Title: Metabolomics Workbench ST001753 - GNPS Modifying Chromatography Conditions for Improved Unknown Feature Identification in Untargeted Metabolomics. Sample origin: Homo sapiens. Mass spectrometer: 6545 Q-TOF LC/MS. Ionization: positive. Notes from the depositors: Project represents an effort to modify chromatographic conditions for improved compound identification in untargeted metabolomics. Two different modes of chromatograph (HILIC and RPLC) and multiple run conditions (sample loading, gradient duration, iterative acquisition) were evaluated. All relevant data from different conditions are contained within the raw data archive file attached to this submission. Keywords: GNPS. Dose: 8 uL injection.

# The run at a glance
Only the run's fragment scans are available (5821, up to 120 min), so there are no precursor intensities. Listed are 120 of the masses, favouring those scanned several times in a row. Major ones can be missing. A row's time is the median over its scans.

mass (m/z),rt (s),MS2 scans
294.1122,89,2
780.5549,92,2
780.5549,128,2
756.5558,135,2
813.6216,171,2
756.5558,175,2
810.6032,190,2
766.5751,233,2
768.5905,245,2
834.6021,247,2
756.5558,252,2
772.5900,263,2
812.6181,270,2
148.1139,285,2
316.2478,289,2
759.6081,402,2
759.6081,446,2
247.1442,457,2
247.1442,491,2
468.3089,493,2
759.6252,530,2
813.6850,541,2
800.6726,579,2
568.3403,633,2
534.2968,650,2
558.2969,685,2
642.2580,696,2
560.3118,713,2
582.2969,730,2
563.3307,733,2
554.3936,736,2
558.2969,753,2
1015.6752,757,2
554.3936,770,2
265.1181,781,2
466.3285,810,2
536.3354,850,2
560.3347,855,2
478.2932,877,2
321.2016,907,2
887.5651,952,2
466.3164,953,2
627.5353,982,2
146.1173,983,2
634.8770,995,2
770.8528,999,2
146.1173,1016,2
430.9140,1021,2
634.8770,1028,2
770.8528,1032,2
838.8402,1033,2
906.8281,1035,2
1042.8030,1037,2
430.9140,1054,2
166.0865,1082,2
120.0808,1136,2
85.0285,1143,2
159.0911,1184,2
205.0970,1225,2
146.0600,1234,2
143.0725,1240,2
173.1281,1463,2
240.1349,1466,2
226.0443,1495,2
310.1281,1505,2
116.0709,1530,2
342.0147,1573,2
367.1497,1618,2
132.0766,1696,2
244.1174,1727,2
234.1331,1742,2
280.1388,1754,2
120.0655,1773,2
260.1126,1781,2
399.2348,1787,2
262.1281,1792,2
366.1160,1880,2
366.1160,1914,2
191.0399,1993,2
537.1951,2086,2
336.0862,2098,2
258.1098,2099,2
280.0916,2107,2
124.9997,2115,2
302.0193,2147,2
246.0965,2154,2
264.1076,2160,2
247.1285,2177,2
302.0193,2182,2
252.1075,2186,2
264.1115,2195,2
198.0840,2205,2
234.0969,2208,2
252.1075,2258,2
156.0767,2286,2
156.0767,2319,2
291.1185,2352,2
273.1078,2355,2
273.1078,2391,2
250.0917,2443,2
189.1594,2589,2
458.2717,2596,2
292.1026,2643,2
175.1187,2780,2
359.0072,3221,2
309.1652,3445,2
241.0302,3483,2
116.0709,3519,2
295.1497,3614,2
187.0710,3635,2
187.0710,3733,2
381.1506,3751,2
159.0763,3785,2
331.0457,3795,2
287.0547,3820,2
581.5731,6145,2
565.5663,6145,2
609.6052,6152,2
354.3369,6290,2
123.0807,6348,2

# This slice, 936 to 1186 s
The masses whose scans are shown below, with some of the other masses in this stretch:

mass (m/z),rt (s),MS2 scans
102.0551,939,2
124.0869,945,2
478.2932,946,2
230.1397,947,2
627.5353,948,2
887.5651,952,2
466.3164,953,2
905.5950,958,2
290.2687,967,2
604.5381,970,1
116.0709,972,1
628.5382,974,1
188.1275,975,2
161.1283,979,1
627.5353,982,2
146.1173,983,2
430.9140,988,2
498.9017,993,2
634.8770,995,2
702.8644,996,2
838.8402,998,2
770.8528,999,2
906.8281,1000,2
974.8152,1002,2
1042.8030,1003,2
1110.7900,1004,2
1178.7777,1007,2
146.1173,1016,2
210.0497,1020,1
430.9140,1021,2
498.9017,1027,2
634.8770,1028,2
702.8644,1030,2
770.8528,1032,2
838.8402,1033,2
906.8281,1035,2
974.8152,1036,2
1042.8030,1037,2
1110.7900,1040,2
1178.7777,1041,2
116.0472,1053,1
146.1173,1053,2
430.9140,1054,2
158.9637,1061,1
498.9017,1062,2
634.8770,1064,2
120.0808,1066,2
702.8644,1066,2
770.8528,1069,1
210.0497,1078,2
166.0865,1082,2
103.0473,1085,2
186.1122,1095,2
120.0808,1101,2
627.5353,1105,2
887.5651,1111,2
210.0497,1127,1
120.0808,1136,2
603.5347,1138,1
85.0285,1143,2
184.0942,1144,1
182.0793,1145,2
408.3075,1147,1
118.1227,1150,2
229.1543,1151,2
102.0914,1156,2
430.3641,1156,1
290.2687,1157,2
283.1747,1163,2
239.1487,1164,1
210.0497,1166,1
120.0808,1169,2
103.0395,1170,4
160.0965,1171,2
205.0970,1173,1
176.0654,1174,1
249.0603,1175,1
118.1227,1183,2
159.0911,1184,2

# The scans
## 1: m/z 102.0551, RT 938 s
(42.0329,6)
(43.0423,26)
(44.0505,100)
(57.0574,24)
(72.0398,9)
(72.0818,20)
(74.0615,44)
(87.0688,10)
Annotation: Ion formula C4H8NO2+; adduct and structure open. Estimated probability 0.91.
Annotated peaks: 44.0505 C2H6N+; 42.0329 C2H4N+

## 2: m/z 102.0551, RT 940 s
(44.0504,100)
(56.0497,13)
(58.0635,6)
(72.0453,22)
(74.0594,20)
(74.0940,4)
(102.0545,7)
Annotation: Ion C4H8NO2+, likely [M+H]+ of C4H7NO2; structure open. Estimated probability 0.96.
Annotated peaks: 102.0545 C4H8NO2+ precursor; 74.0594 C3H8NO+; 72.0453 C3H6NO+; 56.0497 C3H6N+; 44.0504 C2H6N+

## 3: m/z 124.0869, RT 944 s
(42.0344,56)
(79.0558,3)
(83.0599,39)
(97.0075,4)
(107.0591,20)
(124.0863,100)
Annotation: Ion formula C6H10N3+; adduct and structure open. May be an in-source fragment. Estimated probability 1.00.
Annotated peaks: 124.0863 C6H10N3+ precursor; 83.0599 C4H7N2+; 42.0344 C2H4N+

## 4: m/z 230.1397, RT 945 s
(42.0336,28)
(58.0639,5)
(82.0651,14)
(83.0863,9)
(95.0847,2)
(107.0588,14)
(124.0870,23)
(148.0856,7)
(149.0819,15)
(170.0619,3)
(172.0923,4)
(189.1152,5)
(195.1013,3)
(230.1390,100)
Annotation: Ion formula C12H16N5+; adduct and structure open. Estimated probability 0.94.
Annotated peaks: 230.1390 C12H16N5+ precursor; 149.0819 C7H9N4+; 124.0870 C6H10N3+; 95.0847 C7H11+; 83.0863 C6H11+; 82.0651 C5H8N+; 42.0336 C2H4N+

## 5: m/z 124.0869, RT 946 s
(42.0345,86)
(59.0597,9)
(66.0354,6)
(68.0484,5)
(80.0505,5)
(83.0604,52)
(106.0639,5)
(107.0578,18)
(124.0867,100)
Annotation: Ion formula C6H10N3+; adduct and structure open. May be an in-source fragment. Estimated probability 1.00.
Annotated peaks: 124.0867 C6H10N3+ precursor; 83.0604 C4H7N2+; 68.0484 C4H6N+; 59.0597 C2H7N2+; 42.0345 C2H4N+

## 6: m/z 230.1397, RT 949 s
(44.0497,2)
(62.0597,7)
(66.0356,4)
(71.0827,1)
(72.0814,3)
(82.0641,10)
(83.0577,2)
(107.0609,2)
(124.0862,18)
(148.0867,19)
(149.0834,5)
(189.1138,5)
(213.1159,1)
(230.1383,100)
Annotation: Ion formula C12H16N5+; adduct and structure open. Estimated probability 0.94.
Annotated peaks: 230.1383 C12H16N5+ precursor; 189.1138 C10H13N4+; 148.0867 C8H10N3+; 124.0862 C6H10N3+; 107.0609 C6H7N2+; 82.0641 C5H8N+; 72.0814 C4H10N+; 44.0497 C2H6N+

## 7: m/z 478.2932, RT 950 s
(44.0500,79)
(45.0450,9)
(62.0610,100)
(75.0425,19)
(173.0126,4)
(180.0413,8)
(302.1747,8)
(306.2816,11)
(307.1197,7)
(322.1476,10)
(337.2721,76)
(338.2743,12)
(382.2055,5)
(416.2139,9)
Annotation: [M+H]+ of LPE 18:2, C23H44NO7P (rule-based lipid annotation). Double-bond position and branching are not determined.
Annotated peaks: 337.2721 C21H37O3+; 180.0413 C5H11NO4P+; 62.0610 C2H8NO+; 44.0500 C2H6N+

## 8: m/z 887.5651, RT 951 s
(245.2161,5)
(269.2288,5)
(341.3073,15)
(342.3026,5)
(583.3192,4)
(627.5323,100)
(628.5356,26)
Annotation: Ion C47H84O13P+, likely [M+H]+ of C47H83O13P; structure open. Estimated probability 0.95.
Annotated peaks: 627.5323 C41H71O4+

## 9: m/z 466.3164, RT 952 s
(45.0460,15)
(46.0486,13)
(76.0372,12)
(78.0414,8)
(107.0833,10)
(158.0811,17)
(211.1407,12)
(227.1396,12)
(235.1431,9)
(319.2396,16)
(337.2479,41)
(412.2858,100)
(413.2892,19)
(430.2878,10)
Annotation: [M+H]+ of C26H43NO6; a weak lead is glycocholic acid, CC(CCC(=O)NCC(=O)O)C1CCC2C3C(O)CC4CC(O)CCC4(C)C3CC(O)C12C or something close to it.

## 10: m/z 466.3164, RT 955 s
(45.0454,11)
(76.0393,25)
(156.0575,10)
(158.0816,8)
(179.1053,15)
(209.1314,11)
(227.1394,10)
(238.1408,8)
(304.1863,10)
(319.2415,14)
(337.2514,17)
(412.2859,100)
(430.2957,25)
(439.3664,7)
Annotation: Tentative: glycocholic acid (C26H43NO6, [M+H]+), CC(CCC(=O)NCC(=O)O)C1CCC2C3C(O)CC4CC(O)CCC4(C)C3CC(O)C12C, or a close isomer.
Annotated peaks: 430.2957 C26H40NO4+; 412.2859 C26H38NO3+; 337.2514 C24H33O+; 319.2415 C24H31+; 209.1314 C16H17+; 158.0816 C7H12NO3+; 76.0393 C2H6NO2+

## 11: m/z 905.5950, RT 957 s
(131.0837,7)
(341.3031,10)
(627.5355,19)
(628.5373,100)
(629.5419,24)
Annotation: A weak lead: PI 38:4, C47H83O13P, [M+NH4]+. The selected precursor is its M+1 isotope peak. Estimated probability 0.55.

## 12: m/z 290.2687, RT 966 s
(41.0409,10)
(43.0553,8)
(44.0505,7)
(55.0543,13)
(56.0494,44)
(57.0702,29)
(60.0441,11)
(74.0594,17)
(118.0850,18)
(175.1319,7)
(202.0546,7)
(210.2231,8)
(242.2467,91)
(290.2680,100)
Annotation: Ion formula C16H36NO3+; adduct and structure open. Estimated probability 1.00.
Chance of each structure for C16H35NO3 [M+H]+: N,N-bis(2-hydroxyethyl)dodecan-1-amine oxide, CCCCCCCCCCCC[N+]([O-])(CCO)CCO: 0.51; other: 0.49
Annotated peaks: 290.2680 C16H36NO3+ precursor; 242.2467 C15H32NO+; 175.1319 C9H19O3+; 74.0594 C3H8NO+; 60.0441 C2H6NO+; 57.0702 C4H9+; 56.0494 C3H6N+; 55.0543 C4H7+

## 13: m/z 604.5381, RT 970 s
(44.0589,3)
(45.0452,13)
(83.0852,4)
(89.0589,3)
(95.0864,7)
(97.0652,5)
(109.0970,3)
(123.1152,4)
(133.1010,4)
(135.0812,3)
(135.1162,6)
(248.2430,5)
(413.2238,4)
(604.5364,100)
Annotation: Low-mass fragments fit 135.1162 C10H15+, 135.0812 C9H11O+, 133.1010 C10H13+, 97.0652 C6H9O+, 95.0864 C7H11+, 89.0589 C4H9O2+, 83.0852 C6H11+. Commonly read as 89.0589 (polyethylene glycol unit), though other structures fit.

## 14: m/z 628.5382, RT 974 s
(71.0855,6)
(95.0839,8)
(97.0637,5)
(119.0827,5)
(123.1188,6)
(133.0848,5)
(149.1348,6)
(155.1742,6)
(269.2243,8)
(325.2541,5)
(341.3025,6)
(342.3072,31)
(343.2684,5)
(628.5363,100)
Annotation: Low-mass fragments fit 71.0855 C5H11+.

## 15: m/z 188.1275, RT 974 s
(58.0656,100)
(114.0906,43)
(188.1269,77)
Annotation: Ion formula C9H18NO3+; adduct and structure open. Estimated probability 0.99.
Annotated peaks: 188.1269 C9H18NO3+ precursor; 114.0906 C6H12NO+; 58.0656 C3H8N+

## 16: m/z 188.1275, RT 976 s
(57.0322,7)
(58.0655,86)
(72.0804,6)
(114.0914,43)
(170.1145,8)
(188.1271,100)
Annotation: Ion formula C9H18NO3+; adduct and structure open. Estimated probability 0.99.
Annotated peaks: 188.1271 C9H18NO3+ precursor; 114.0914 C6H12NO+; 72.0804 C4H10N+; 58.0655 C3H8N+

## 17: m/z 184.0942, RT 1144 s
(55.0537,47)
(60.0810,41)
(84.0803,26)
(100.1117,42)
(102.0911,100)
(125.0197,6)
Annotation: Ion C7H15NNaO3+, likely [M+Na]+ of C7H15NO3; structure open. This ion alone may not settle the call. Estimated probability 0.72.
Annotated peaks: 125.0197 C4H6NaO3+; 102.0911 C5H12NO+; 100.1117 C6H14N+; 84.0803 C5H10N+; 60.0810 C3H10N+; 55.0537 C4H7+

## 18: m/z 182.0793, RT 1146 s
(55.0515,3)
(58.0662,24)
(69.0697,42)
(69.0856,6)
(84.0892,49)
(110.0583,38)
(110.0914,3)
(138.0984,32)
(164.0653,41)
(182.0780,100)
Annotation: Ion formula C7H13NNaO3+; adduct and structure open. This ion alone may not settle the call.

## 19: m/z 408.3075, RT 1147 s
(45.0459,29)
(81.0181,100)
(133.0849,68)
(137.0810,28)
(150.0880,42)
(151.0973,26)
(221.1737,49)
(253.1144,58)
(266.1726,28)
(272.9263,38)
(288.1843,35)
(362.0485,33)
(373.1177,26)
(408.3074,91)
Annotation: Unassigned.

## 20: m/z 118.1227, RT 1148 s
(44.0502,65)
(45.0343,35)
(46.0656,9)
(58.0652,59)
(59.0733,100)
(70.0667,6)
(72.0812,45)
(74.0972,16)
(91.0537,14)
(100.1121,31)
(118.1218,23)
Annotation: [M+H]+ of C6H15NO, probably N,N-Diethylethanolamine, CCN(CC)CCO. Estimated probability 0.80. Class: Organonitrogen compounds.
Chance of each structure for C6H15NO [M+H]+: N,N-Diethylethanolamine, CCN(CC)CCO: 0.80; other: 0.20
Annotated peaks: 118.1218 C6H16NO+ precursor; 100.1121 C6H14N+; 74.0972 C4H12N+; 72.0812 C4H10N+; 58.0652 C3H8N+; 46.0656 C2H8N+; 45.0343 C2H5O+; 44.0502 C2H6N+

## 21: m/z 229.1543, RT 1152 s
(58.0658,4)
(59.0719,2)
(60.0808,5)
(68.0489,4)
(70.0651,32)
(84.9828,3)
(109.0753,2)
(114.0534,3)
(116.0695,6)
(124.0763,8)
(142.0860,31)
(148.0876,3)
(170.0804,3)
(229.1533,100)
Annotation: [M]+ of C11H21N2O3; best candidate, uncertain: Tmap, CC(C(=O)N1CCCC1C(=O)[O-])[N+](C)(C)C. Estimated probability 0.69.
Chance of each structure for C11H20N2O3 [M]+: Tmap, CC(C(=O)N1CCCC1C(=O)[O-])[N+](C)(C)C: 0.69; other: 0.31
Annotated peaks: 229.1533 C11H21N2O3+ precursor; 170.0804 C8H12NO3+; 142.0860 C7H12NO2+; 124.0763 C7H10NO+; 116.0695 C5H10NO2+; 109.0753 C6H9N2+; 70.0651 C4H8N+; 68.0489 C4H6N+; 60.0808 C3H10N+; 58.0658 C3H8N+

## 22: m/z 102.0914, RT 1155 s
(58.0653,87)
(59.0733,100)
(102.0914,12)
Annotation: Likely Glycine betaine aldehyde, C[N+](C)(C)CC=O or a close isomer (C5H12NO, [M]+). Estimated probability 0.84.
Chance of each structure for C5H12NO [M]+: Glycine betaine aldehyde, C[N+](C)(C)CC=O: 0.47; other: 0.53
Annotated peaks: 102.0914 C5H12NO+ precursor; 58.0653 C3H8N+

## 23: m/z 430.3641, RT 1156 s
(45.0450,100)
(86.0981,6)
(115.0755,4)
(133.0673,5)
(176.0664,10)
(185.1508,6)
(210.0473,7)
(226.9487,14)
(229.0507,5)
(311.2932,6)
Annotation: Ranked ion formulas (unconfirmed): C23H48N3O4+ 0.31.

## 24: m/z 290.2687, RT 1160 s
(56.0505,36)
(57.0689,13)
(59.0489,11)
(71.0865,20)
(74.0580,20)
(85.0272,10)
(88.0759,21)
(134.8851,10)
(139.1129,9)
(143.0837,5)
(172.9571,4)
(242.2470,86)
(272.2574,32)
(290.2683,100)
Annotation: [M+H]+ of C16H35NO3; a weak lead is N,N-bis(2-hydroxyethyl)dodecan-1-amine oxide, CCCCCCCCCCCC[N+]([O-])(CCO)CCO or something close to it. Estimated probability 0.58.
Annotated peaks: 290.2683 C16H36NO3+ precursor; 272.2574 C16H34NO2+; 242.2470 C15H32NO+; 88.0759 C4H10NO+; 59.0489 C3H7O+; 57.0689 C4H9+; 56.0505 C3H6N+

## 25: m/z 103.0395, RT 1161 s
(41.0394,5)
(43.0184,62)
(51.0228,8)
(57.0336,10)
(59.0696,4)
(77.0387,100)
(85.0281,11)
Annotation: Ion formula C4H7O3+; adduct and structure open. Much of the strong signal is not assigned to this ion.

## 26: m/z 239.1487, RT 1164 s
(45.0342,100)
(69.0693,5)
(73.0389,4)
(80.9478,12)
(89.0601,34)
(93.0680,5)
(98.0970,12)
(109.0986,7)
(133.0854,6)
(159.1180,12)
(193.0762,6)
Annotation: [M+H]+ of C10H22O6, probably pentaethylene glycol, OCCOCCOCCOCCOCCO. A better scan would help confirm this. Estimated probability 0.72.
Chance of each structure for C10H22O6 [M+H]+: pentaethylene glycol, OCCOCCOCCOCCOCCO: 0.72; other: 0.28
Annotated peaks: 133.0854 C6H13O3+ (piece *CCOCCOCCO); 89.0601 C4H9O2+ (piece *CCOCCO); 69.0693 C5H9+; 45.0342 C2H5O+

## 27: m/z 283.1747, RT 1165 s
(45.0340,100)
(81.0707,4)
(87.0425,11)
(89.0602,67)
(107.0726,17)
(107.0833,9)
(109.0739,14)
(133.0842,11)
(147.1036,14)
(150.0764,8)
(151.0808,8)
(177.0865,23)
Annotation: [M+H]+ of C12H26O7; best candidate, uncertain: Hexaethylene glycol, OCCOCCOCCOCCOCCOCCO. A better scan would help confirm this. Estimated probability 0.67.
Chance of each structure for C12H26O7 [M+H]+: Hexaethylene glycol, OCCOCCOCCOCCOCCOCCO: 0.67; other: 0.33
Annotated peaks: 89.0602 C4H9O2+; 81.0707 C6H9+; 45.0340 C2H5O+

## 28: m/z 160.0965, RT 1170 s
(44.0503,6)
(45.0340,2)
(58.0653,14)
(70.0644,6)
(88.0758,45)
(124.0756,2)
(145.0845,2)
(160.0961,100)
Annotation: [M+H]+ of C7H13NO3; best candidate, uncertain: Betonicine, C[N+]1(C)CC(O)CC1C(=O)[O-]. Estimated probability 0.67.
Chance of each structure for C7H13NO3 [M+H]+: Betonicine, C[N+]1(C)CC(O)CC1C(=O)[O-]: 0.67; other: 0.33
Annotated peaks: 160.0961 C7H14NO3+ precursor; 124.0756 C7H10NO+; 88.0758 C4H10NO+; 70.0644 C4H8N+; 58.0653 C3H8N+; 45.0340 C2H5O+; 44.0503 C2H6N+

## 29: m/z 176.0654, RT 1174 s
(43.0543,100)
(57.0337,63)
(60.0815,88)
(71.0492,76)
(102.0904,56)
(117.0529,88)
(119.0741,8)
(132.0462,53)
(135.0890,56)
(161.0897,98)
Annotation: No annotation.

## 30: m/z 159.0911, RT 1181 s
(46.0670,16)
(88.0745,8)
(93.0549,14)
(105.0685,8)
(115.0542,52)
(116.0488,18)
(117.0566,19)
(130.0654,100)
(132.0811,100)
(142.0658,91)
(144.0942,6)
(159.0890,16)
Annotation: Ion C10H11N2+, likely [M+H]+ of C10H10N2; structure open. Estimated probability 0.78.
Chance of each structure for C10H10N2 [M+H]+: 1,2,3,4-tetrahydropyrrolo[2,3-b]indole, c1ccc2c3c([nH]c2c1)NCC3: 0.14; other: 0.86
Annotated peaks: 142.0658 C10H8N+; 132.0811 C9H10N+; 130.0654 C9H8N+; 117.0566 C8H7N+•; 116.0488 C8H6N+; 115.0542 C9H7+

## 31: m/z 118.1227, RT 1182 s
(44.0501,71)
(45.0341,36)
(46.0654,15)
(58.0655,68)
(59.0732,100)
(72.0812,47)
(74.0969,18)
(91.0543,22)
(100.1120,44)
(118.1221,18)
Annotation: [M+H]+ of C6H15NO, probably N,N-Diethylethanolamine, CCN(CC)CCO. Estimated probability 0.80.
Chance of each structure for C6H15NO [M+H]+: N,N-Diethylethanolamine, CCN(CC)CCO: 0.80; other: 0.20
Annotated peaks: 118.1221 C6H16NO+ precursor; 100.1120 C6H14N+; 74.0969 C4H12N+; 72.0812 C4H10N+; 58.0655 C3H8N+; 46.0654 C2H8N+; 45.0341 C2H5O+; 44.0501 C2H6N+

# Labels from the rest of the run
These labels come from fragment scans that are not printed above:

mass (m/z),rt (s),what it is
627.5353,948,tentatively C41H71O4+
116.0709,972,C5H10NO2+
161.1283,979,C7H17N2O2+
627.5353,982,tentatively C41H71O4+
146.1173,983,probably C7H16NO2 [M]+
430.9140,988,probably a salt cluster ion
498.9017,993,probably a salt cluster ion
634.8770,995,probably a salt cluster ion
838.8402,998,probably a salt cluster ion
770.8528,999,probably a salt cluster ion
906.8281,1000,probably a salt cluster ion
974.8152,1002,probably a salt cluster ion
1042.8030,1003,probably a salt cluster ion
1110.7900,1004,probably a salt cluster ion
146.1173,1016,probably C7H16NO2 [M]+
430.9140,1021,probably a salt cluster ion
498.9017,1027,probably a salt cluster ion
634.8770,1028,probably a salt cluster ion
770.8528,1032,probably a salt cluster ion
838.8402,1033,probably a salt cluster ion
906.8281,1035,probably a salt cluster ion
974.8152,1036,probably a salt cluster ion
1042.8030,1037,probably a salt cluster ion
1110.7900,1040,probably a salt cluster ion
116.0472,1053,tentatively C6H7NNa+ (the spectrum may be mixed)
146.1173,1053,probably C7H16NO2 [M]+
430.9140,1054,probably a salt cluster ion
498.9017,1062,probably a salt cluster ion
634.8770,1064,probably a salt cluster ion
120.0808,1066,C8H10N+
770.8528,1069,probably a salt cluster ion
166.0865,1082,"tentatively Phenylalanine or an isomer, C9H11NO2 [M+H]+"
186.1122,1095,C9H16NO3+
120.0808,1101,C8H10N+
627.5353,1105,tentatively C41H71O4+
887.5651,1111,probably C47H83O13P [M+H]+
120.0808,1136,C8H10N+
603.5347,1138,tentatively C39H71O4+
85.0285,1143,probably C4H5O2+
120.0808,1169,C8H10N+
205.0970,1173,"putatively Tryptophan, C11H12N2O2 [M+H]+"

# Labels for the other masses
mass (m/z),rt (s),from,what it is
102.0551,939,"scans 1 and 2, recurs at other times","probably C4H7NO2 [M+H]+ (perhaps background, or a peak's tail)"
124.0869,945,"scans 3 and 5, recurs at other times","C6H10N3+ (perhaps background, or a peak's tail)"
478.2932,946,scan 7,"LPE 18:2, C23H44NO7P [M+H]+"
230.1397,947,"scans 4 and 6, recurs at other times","C12H16N5+ (perhaps background, or a peak's tail)"
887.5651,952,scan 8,probably C47H83O13P [M+H]+
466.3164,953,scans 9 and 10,"tentatively glycocholic acid or an isomer, C26H43NO6 [M+H]+"
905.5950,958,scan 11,perhaps an isotope peak of C47H87NO13P+
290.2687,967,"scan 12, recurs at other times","C16H36NO3+ (perhaps background, or a peak's tail)"
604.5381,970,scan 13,unknown
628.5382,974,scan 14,unknown
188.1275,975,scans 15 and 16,C9H18NO3+
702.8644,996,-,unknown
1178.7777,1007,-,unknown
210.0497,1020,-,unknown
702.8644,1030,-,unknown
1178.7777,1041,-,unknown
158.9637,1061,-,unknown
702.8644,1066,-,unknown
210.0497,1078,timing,probably [M+2Na-H]+ of the molecule that gives 166.0865 (tentatively Phenylalanine or an isomer)
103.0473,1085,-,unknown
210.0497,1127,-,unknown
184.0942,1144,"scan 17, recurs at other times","probably C7H15NO3 [M+Na]+ (perhaps background, or a peak's tail)"
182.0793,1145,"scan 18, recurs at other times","probably C7H13NNaO3+ (perhaps background, or a peak's tail)"
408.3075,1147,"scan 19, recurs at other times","unknown (perhaps background, or a peak's tail)"
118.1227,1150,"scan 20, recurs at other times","likely N,N-Diethylethanolamine, C6H15NO [M+H]+, usually a lab contaminant (perhaps background, or a peak's tail)"
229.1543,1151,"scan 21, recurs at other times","tentatively Tmap, C11H21N2O3 [M]+ (perhaps background, or a peak's tail)"
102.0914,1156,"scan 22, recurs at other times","likely Glycine betaine aldehyde or an isomer, C5H12NO [M]+ (perhaps background, or a peak's tail)"
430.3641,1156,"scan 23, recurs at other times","unknown (perhaps background, or a peak's tail)"
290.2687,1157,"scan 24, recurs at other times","tentatively N,N-bis(2-hydroxyethyl)dodecan-1-amine oxide or an isomer, C16H35NO3 [M+H]+, usually a lab contaminant (perhaps background, or a peak's tail)"
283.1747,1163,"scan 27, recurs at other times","tentatively Hexaethylene glycol, C12H26O7 [M+H]+, usually a lab contaminant (perhaps background, or a peak's tail)"
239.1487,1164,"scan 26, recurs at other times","likely pentaethylene glycol, C10H22O6 [M+H]+, usually a lab contaminant (perhaps background, or a peak's tail)"
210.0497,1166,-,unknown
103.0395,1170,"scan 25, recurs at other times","probably C4H7O3+ (the spectrum may be mixed) (perhaps background, or a peak's tail)"
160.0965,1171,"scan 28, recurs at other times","tentatively Betonicine, C7H13NO3 [M+H]+ (perhaps background, or a peak's tail)"
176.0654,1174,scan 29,unknown
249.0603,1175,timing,probably [M+2Na-H]+ of the molecule that gives 205.0970 (putatively Tryptophan)
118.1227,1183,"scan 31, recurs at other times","likely N,N-Diethylethanolamine, C6H15NO [M+H]+, usually a lab contaminant (perhaps background, or a peak's tail)"
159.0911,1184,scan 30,probably C10H10N2 [M+H]+

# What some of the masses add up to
- At 1082 s, 2 masses probably come from one molecule, tentatively Phenylalanine or an isomer (C9H11NO2): 166.0865 [M+H]+ and 210.0497 [M+2Na-H]+.
- At 1173 s, 2 masses probably come from one molecule, putatively Tryptophan (C11H12N2O2): 205.0970 [M+H]+ and 249.0603 [M+2Na-H]+.